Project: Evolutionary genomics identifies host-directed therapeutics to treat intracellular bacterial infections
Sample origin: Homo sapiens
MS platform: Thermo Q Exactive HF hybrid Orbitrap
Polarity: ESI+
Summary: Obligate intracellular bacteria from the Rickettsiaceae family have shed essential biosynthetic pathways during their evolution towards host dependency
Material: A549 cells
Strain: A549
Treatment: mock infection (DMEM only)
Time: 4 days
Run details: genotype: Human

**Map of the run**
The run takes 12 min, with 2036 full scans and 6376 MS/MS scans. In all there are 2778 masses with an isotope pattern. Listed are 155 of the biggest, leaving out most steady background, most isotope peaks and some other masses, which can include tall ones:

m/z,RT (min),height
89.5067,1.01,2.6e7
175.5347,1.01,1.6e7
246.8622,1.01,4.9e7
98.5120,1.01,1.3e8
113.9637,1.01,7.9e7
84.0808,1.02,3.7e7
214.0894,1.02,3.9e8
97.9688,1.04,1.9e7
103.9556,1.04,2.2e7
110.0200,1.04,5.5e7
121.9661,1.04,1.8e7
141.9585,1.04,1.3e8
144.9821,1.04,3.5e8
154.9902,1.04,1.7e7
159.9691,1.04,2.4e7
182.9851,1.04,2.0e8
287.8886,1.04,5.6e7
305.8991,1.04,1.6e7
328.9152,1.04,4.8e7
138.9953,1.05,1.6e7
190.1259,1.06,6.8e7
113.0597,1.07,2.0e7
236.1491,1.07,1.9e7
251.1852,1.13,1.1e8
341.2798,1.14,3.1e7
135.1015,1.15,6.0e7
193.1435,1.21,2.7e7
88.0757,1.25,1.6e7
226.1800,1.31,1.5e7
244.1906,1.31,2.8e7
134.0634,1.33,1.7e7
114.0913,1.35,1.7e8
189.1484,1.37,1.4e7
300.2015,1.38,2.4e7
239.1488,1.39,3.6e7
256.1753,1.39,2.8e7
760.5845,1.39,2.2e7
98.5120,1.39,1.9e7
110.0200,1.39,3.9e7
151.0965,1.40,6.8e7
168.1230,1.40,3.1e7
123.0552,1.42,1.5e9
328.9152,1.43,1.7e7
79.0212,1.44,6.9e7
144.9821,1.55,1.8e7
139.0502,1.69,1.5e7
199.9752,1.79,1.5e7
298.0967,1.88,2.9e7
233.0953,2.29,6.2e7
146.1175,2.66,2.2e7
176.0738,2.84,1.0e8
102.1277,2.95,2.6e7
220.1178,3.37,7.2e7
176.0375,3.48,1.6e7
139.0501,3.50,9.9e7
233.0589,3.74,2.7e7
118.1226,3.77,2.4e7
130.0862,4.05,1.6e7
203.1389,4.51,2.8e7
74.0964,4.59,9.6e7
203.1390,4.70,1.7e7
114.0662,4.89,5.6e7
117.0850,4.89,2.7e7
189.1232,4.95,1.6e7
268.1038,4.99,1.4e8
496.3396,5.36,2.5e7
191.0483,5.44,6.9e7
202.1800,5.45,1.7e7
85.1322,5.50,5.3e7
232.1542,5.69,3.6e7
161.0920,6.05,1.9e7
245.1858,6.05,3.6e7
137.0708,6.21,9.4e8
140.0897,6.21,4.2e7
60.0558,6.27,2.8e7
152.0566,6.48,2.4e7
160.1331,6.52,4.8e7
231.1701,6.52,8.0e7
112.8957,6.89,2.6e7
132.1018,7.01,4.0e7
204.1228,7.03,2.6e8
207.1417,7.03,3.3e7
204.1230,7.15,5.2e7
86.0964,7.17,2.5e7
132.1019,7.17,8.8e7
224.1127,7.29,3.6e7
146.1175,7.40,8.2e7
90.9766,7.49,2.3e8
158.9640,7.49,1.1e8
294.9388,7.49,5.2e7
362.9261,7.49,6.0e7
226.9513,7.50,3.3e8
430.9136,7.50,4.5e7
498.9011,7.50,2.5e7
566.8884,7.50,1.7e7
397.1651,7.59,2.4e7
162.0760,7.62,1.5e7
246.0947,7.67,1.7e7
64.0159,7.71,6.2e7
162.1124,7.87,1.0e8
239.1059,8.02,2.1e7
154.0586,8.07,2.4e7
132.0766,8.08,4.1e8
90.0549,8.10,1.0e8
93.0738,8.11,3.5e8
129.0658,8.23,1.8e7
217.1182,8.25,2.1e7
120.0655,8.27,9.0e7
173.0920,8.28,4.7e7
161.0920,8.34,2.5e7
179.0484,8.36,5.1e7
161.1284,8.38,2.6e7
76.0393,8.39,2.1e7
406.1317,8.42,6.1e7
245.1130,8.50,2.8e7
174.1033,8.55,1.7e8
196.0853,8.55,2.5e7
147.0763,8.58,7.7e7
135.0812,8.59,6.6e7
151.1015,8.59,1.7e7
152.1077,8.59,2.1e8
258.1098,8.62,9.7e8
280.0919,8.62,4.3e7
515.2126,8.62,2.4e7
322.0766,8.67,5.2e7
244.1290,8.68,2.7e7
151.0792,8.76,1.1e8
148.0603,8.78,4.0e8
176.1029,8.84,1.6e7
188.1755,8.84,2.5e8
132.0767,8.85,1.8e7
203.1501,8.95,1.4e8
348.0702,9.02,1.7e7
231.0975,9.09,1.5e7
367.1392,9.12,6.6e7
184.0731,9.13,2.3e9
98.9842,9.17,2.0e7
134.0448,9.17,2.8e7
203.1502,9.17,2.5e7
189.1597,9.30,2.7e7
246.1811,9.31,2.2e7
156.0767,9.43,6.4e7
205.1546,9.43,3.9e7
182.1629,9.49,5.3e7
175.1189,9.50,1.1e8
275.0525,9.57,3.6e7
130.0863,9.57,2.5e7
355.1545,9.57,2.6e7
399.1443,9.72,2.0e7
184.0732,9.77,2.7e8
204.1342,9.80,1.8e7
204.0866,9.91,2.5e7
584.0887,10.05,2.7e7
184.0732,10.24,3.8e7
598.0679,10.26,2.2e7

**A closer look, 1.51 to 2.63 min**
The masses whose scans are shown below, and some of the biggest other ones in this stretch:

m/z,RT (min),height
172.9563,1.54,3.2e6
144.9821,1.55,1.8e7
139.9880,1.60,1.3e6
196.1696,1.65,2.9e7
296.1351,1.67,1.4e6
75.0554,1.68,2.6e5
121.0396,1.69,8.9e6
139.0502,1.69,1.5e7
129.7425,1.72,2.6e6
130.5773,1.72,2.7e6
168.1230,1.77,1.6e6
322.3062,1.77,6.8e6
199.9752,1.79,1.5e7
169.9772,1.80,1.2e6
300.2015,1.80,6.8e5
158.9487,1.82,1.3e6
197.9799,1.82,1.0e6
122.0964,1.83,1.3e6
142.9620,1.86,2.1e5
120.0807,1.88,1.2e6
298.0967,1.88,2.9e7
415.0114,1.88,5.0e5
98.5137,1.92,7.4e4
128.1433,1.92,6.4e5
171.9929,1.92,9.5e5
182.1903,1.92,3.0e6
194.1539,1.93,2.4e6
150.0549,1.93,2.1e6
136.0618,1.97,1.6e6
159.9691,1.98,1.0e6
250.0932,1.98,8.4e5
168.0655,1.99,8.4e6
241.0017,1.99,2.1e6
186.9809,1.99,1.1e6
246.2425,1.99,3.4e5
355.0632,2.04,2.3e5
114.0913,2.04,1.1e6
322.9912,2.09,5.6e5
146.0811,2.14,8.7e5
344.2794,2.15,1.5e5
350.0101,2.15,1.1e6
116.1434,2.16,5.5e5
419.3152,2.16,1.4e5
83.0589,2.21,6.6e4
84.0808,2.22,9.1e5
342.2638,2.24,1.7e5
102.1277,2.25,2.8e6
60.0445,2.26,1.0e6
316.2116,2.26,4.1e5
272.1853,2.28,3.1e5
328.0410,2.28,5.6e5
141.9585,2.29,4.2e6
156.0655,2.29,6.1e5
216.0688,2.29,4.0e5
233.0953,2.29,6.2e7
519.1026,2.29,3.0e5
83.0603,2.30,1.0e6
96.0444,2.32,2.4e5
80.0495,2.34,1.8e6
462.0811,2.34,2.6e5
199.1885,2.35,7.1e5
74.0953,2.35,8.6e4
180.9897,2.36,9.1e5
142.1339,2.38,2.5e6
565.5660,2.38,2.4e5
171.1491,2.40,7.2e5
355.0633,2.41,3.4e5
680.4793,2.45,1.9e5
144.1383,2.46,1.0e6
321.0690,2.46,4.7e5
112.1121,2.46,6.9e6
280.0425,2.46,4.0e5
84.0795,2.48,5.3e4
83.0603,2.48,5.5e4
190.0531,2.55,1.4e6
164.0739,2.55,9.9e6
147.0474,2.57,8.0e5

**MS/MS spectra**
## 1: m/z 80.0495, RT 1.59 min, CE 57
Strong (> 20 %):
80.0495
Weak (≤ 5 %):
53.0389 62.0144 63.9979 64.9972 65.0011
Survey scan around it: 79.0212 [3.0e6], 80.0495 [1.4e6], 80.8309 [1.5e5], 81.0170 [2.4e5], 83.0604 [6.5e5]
Composition C5H6N+; not identified further. May be an in-source fragment.
Fragment ions:
- 80.0495 precursor
- 53.0389 C4H5+

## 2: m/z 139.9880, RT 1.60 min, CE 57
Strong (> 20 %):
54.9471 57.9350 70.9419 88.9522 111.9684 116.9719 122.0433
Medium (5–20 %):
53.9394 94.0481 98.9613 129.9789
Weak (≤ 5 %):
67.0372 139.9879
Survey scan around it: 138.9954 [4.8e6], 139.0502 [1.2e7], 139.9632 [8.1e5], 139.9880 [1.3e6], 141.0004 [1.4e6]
Likely inorganic or metal-containing ion. The spectrum may be mixed.

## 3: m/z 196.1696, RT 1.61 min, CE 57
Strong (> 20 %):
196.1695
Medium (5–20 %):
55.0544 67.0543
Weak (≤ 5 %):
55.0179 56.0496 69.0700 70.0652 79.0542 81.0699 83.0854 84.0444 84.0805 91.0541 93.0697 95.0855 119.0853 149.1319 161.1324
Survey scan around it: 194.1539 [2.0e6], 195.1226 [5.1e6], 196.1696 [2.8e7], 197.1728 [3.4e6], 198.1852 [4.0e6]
Ion C12H22NO+, likely [M+H]+ of C12H21NO; structure open.
Ranked candidates for C12H21NO [M+H]+:
- 5-[(E)-oct-1-enyl]pyrrolidin-2-one, CCCCCCC=CC1CCC(=O)N1 0.17
- something else 0.83
Fragment ions:
- 196.1695 precursor
- 161.1324 C12H17+
- 149.1319 C11H17+
- 119.0853 C9H11+
- 95.0855 C7H11+
- 93.0697 C7H9+
- 91.0541 C7H7+
- 84.0805 C5H10N+
- 84.0444 C4H6NO+
- 83.0854 C6H11+
- 81.0699 C6H9+
- 79.0542 C6H7+
- 70.0652 C4H8N+
- 69.0700 C5H9+
- 67.0543 C5H7+
- 56.0496 C3H6N+
- 55.0544 C4H7+
- 55.0179 C3H3O+

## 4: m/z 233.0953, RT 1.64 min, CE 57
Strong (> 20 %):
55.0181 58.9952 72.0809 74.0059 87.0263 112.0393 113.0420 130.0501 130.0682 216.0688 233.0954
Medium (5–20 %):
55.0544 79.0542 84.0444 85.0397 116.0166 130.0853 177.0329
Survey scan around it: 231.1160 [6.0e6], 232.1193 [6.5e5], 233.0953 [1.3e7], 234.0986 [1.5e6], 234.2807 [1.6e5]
Ion C9H17N2O3S+, likely [M+H]+ of C9H16N2O3S; structure open.
Fragment ions:
- 233.0954 precursor
- 216.0688 C9H14NO3S+
- 177.0329 C5H9N2O3S+
- 130.0853 C6H12NO2+
- 130.0682 C6H12NS+
- 130.0501 C5H8NO3+
- 116.0166 C4H6NOS+
- 113.0420 C6H9S+
- 112.0393 C5H6NO2+
- 87.0263 C4H7S+
- 85.0397 C3H5N2O+
- 84.0444 C4H6NO+
- 79.0542 C6H7+
- 74.0059 C2H4NS+
- 72.0809 C4H10N+
- 58.9952 C2H3S+
- 55.0544 C4H7+
- 55.0181 C3H3O+

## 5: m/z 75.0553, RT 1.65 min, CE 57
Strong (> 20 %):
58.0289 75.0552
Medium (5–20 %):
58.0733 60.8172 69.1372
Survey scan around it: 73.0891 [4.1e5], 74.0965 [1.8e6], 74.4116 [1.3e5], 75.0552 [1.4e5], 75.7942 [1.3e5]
Ion C2H7N2O+, likely [M+H]+ of C2H6N2O; structure open.
Ranked candidates for C2H6N2O [M+H]+:
- Glycinamide, NCC(N)=O 0.27
- Methylurea, CNC(N)=O 0.15
- Acethydrazide, CC(=O)NN 0.12
- something else 0.46
Fragment ions:
- 75.0552 precursor
- 58.0289 C2H4NO+

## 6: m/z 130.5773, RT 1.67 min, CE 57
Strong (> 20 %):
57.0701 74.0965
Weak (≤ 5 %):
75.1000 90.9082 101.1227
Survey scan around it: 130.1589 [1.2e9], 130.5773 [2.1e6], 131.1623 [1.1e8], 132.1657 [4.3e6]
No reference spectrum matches. Formula: undetermined. The spectrum may be mixed.

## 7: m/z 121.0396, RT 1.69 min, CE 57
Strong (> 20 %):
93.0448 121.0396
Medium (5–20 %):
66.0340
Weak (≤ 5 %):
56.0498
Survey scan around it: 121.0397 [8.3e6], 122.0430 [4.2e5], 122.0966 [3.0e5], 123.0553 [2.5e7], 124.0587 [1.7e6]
Composition C6H5N2O+; not identified further.
Fragment ions:
- 121.0396 precursor
- 93.0448 C5H5N2+
- 66.0340 C4H4N+

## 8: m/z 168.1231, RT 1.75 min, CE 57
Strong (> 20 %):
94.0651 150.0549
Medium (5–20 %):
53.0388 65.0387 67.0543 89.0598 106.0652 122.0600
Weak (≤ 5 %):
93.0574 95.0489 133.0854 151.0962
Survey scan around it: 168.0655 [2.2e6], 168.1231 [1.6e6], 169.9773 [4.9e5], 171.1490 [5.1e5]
Best ion formula, uncertain: C6H18NO4+. Much of the strong signal is not assigned to this ion. The spectrum may be mixed.

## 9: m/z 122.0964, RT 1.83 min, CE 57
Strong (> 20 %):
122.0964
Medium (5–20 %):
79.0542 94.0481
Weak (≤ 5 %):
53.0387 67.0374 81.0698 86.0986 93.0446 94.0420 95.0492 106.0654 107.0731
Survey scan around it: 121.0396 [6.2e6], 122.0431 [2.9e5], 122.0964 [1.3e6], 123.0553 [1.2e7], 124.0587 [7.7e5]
Ion C8H12N+, likely [M+H]+ of C8H11N; structure open.

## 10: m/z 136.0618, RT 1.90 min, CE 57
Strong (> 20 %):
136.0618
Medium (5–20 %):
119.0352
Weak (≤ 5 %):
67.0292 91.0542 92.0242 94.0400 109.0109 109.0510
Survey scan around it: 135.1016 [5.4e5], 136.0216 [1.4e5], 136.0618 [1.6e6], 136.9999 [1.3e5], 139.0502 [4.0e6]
[M+H]+, C5H5N5, Nc1nc[nH]c2ncnc1-2, Adenine [level 2].
Fragment ions:
- 136.0618 precursor
- 119.0352 C5H3N4+
- 109.0510 C4H5N4+
- 94.0400 C4H4N3+
- 92.0242 C4H2N3+
- 67.0292 C3H3N2+

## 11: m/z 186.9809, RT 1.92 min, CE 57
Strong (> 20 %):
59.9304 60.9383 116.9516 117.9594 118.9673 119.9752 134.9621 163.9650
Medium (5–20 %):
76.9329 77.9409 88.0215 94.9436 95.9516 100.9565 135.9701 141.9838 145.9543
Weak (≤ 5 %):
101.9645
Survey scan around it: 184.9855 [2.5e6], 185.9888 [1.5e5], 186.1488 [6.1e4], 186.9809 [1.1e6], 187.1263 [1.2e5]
Likely inorganic or metal-containing ion.

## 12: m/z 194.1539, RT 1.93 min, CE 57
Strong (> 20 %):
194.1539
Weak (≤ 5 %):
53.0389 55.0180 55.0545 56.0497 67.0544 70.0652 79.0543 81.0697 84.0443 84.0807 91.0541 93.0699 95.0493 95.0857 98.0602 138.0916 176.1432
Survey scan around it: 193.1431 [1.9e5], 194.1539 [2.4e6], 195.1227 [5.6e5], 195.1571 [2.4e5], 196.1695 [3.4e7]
Ion C12H20NO+, likely [M+H]+ of C12H19NO; structure open.
Ranked candidates for C12H19NO [M+H]+:
- 1-azatricyclo[7.3.1.05,13]tridecan-2-one, O=C1CCC2CCCC3CCCN1C32 0.15
- 4-methyl-9-azatricyclo[7.3.0.03,5]dodecan-8-one, CC1C2CCC(=O)N3CCCC3CC12 0.06
- C=CCC1CCCC(=O)N2CCCC12 0.05
- something else 0.74
Fragment ions:
- 194.1539 precursor
- 176.1432 C12H18N+
- 138.0916 C8H12NO+
- 98.0602 C5H8NO+
- 95.0857 C7H11+
- 95.0493 C6H7O+
- 93.0699 C7H9+
- 91.0541 C7H7+
- 84.0807 C5H10N+
- 84.0443 C4H6NO+
- 81.0697 C6H9+
- 79.0543 C6H7+
- 70.0652 C4H8N+
- 67.0544 C5H7+
- 56.0497 C3H6N+
- 55.0545 C4H7+
- 55.0180 C3H3O+
- 53.0389 C4H5+

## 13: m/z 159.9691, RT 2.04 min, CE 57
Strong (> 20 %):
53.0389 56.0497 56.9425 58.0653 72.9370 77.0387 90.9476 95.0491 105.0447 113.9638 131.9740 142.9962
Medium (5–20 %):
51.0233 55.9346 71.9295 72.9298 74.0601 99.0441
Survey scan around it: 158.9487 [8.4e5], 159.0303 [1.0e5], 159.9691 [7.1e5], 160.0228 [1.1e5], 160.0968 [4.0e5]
Likely iron adduct ion: FeC3H6NO3+.

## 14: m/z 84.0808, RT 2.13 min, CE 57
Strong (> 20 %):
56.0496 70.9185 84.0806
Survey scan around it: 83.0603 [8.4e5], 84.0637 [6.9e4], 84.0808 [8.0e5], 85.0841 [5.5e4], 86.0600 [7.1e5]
Ion C5H10N+, likely [M+H]+ of C5H9N; structure open. This scan alone may not settle the call.
Ranked candidates for C5H9N [M+H]+:
- Pentanenitrile, CCCCC#N 0.25
- something else 0.75
Fragment ions:
- 84.0806 precursor
- 56.0496 C3H6N+

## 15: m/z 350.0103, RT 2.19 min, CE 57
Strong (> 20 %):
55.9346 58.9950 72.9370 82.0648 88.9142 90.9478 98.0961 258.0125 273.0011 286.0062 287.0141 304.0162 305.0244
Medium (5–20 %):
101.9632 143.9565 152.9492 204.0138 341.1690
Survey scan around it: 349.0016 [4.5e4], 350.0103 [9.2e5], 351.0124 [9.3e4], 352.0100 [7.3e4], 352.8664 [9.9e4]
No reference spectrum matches. Formula: undetermined. Low-mass fragments fit 98.0961 C6H12N+, 82.0648 C5H8N+.

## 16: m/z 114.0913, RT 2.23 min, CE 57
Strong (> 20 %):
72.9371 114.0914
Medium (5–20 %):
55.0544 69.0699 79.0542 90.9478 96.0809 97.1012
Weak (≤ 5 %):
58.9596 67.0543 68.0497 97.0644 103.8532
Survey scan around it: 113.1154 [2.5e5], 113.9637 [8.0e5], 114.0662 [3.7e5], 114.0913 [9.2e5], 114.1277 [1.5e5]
Composition C6H12NO+; not identified further. The spectrum may be mixed.
Fragment ions:
- 114.0914 precursor
- 97.0644 C6H9O+
- 96.0809 C6H10N+
- 79.0542 C6H7+
- 69.0699 C5H9+
- 68.0497 C4H6N+
- 67.0543 C5H7+
- 55.0544 C4H7+

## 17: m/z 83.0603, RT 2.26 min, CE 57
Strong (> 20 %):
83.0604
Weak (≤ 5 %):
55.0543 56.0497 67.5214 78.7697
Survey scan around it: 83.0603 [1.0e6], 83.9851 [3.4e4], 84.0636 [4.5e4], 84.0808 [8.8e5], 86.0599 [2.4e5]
Ion C4H7N2+, likely [M+H]+ of C4H6N2; structure open.

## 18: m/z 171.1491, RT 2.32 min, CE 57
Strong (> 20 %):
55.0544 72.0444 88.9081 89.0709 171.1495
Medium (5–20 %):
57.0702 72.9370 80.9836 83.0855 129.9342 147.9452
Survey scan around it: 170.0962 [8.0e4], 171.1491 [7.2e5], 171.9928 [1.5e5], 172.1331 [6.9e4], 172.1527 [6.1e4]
Likely 3-Cyclohexyl-1,1-dimethylurea, CN(C)C(=O)NC1CCCCC1 (C9H18N2O, [M+H]+).
Ranked candidates for C9H18N2O [M+H]+:
- 3-Cyclohexyl-1,1-dimethylurea, CN(C)C(=O)NC1CCCCC1 0.71
- something else 0.29
Fragment ions:
- 171.1495 precursor
- 89.0709 C3H9N2O+
- 83.0855 C6H11+ (piece *C1CCCCC1)
- 72.0444 C3H6NO+
- 57.0702 C4H9+
- 55.0544 C4H7+

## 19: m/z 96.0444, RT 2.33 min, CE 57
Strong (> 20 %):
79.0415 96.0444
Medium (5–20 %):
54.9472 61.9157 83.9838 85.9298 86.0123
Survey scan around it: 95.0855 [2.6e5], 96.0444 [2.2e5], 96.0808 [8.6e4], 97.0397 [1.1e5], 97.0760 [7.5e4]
Best ion formula, uncertain: C5H6NO+. May be an in-source fragment.

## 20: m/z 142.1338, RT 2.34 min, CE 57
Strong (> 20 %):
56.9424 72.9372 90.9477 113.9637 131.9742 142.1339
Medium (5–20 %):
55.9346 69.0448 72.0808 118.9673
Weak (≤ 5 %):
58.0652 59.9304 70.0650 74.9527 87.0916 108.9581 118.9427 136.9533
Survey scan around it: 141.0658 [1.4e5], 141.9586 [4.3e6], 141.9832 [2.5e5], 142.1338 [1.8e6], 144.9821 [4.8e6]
Likely inorganic or metal-containing ion. The spectrum may be mixed.

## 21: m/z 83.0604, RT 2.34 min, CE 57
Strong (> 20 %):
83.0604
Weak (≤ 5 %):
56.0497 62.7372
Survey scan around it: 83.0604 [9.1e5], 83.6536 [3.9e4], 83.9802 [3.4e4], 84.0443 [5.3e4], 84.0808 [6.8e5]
Ion C4H7N2+, likely [M+H]+ of C4H6N2; structure open. This scan alone may not settle the call.
Ranked candidates for C4H6N2 [M+H]+:
- Fomepizole, Cc1cn[nH]c1 0.13
- 1-Methylimidazole, Cn1ccnc1 0.04
- something else 0.83
Fragment ions:
- 83.0604 precursor
- 56.0497 C3H6N+

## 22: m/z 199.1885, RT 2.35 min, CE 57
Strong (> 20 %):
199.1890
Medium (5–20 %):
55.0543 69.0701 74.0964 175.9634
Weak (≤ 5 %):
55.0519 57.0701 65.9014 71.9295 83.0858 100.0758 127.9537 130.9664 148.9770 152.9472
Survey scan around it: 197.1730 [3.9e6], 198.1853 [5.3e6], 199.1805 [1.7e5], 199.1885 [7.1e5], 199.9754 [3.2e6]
Likely Azacyclotridecan-2-one, O=C1CCCCCCCCCCCN1 (C12H23NO, [M+H]+). The selected precursor is its M+1 isotope peak.

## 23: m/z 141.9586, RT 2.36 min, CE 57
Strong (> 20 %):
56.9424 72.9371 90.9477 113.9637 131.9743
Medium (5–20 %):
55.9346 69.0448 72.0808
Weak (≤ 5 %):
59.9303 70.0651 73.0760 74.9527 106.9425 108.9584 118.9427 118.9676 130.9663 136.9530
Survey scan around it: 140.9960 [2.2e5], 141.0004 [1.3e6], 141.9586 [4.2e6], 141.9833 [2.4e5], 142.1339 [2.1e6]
Likely inorganic or metal-containing ion.

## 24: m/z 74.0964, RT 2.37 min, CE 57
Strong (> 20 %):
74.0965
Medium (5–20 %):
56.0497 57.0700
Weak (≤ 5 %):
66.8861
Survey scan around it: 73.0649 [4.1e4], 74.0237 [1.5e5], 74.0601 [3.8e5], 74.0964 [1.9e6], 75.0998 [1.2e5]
Composition C4H12N+; not identified further. May be an in-source fragment.

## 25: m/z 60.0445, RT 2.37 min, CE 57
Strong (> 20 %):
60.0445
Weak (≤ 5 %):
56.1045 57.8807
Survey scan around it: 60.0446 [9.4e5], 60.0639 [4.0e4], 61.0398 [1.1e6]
Composition C2H6NO+; not identified further. May be an in-source fragment.

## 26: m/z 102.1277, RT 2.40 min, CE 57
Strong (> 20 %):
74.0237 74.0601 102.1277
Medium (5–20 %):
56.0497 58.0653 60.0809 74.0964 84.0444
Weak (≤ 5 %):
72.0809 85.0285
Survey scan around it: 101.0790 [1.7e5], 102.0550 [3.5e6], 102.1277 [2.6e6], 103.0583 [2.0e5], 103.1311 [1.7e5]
Composition C6H16N+; not identified further. The spectrum may be mixed.

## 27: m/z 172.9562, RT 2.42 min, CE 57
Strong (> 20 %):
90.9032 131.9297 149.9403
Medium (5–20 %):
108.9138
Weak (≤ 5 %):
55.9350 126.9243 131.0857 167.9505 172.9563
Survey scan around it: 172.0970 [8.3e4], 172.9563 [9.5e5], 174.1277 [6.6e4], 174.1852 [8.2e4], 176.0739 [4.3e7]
Likely inorganic or metal-containing ion.

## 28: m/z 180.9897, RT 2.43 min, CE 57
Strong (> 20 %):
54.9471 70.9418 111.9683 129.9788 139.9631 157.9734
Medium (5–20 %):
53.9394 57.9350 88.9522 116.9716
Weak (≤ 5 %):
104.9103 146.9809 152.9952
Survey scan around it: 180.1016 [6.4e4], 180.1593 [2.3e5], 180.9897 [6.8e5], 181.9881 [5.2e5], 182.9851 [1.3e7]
Likely inorganic or metal-containing ion.

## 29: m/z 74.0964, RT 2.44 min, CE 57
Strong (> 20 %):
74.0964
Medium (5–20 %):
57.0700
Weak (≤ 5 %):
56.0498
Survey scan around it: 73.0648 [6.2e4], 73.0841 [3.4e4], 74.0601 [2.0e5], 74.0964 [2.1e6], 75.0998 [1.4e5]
Composition C4H12N+; not identified further. May be an in-source fragment.
Fragment ions:
- 74.0964 precursor
- 57.0700 C4H9+

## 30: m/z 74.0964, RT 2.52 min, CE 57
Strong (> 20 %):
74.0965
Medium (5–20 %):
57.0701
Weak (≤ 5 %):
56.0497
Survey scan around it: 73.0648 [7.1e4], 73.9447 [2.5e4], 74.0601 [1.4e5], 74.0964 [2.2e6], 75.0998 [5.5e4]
Composition C4H12N+; not identified further. May be an in-source fragment.
Fragment ions:
- 74.0965 precursor
- 57.0701 C4H9+

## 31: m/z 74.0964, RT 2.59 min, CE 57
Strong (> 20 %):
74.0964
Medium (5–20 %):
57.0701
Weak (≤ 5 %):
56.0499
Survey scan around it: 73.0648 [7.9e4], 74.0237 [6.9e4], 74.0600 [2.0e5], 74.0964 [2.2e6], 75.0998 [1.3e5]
Composition C4H12N+; not identified further.
Fragment ions:
- 74.0964 precursor
- 57.0701 C4H9+

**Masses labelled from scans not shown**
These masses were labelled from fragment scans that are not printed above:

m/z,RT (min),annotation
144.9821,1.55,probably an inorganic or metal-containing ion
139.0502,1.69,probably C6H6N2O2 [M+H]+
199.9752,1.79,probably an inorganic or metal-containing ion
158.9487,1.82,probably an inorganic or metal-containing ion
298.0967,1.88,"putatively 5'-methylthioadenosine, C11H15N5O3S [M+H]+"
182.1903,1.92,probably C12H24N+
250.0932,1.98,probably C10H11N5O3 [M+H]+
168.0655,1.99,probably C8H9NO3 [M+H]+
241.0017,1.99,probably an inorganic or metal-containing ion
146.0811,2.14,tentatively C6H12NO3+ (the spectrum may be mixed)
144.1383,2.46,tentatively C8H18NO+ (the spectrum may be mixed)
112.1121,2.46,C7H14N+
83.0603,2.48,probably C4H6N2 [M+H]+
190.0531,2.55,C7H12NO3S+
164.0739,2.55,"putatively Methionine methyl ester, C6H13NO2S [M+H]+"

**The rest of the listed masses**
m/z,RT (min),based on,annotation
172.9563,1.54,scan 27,probably an inorganic or metal-containing ion
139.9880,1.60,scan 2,probably an inorganic or metal-containing ion
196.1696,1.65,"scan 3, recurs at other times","probably C12H21NO [M+H]+ (perhaps background, or a peak's tail)"
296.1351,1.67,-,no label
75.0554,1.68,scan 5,probably C2H6N2O [M+H]+
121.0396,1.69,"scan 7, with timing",probably [M+H-H2O]+ of the molecule that gives 139.0502 (C6H6N2O2)
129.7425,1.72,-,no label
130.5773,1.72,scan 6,no label
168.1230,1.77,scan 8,"tentatively C6H18NO4+ (the spectrum may be mixed), in a PEG-type series, so probably a contaminant"
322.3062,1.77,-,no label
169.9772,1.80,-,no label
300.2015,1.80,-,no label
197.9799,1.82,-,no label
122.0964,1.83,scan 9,probably C8H11N [M+H]+
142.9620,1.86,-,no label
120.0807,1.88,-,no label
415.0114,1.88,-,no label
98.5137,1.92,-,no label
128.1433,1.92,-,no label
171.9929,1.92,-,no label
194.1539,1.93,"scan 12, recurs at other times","probably C12H19NO [M+H]+ (perhaps background, or a peak's tail)"
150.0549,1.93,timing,probably [M+H-H2O]+ of the molecule that gives 168.0655 (C8H9NO3)
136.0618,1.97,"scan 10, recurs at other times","putatively Adenine, C5H5N5 [M+H]+ (perhaps background, or a peak's tail)"
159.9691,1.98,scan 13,probably an iron adduct ion
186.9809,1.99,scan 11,probably an inorganic or metal-containing ion
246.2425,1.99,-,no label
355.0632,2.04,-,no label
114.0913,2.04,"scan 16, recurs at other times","C6H12NO+ (the spectrum may be mixed) (perhaps background, or a peak's tail)"
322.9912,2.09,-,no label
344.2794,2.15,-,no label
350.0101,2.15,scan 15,no label
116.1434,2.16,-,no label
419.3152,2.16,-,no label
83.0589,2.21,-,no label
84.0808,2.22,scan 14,probably C5H9N [M+H]+
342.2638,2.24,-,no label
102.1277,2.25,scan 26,probably C6H16N+ (the spectrum may be mixed)
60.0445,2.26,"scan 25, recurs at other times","probably C2H6NO+ (perhaps background, or a peak's tail)"
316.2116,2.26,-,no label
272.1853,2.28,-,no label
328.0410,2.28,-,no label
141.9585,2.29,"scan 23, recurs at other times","probably an inorganic or metal-containing ion (perhaps background, or a peak's tail)"
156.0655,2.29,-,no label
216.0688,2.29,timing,probably [M+H-NH3]+ of the molecule that gives 233.0953 (C9H16N2O3S)
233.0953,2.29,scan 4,probably C9H16N2O3S [M+H]+
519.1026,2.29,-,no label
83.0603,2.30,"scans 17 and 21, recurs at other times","probably C4H6N2 [M+H]+ (perhaps background, or a peak's tail)"
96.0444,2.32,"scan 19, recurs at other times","tentatively C5H6NO+ (perhaps background, or a peak's tail)"
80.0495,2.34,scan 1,C5H6N+
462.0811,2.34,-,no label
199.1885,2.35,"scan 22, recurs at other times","perhaps an isotope peak of C12H24NO+ (perhaps background, or a peak's tail)"
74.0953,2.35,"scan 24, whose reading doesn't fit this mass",no label
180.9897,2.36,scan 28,probably an inorganic or metal-containing ion
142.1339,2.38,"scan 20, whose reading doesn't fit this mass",no label
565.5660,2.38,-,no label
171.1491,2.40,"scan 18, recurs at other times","likely 3-Cyclohexyl-1,1-dimethylurea, C9H18N2O [M+H]+ (perhaps background, or a peak's tail)"
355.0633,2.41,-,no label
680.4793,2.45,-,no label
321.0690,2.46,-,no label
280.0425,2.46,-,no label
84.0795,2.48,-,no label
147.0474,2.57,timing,probably [M+H-NH3]+ of the molecule that gives 164.0739 (putatively Methionine methyl ester)

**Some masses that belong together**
- At 1.69 min, 2 masses probably come from one molecule, C6H6N2O2: 139.0502 [M+H]+ and 121.0396 [M+H-H2O]+.
- At 1.99 min, 2 masses probably come from one molecule, C8H9NO3: 168.0655 [M+H]+ and 150.0549 [M+H-H2O]+.
- At 2.29 min, 2 masses probably come from one molecule, C9H16N2O3S: 233.0953 [M+H]+ and 216.0688 [M+H-NH3]+.
- At 2.55 min, 2 masses probably come from one molecule, putatively Methionine methyl ester (C6H13NO2S): 164.0739 [M+H]+ and 147.0474 [M+H-NH3]+.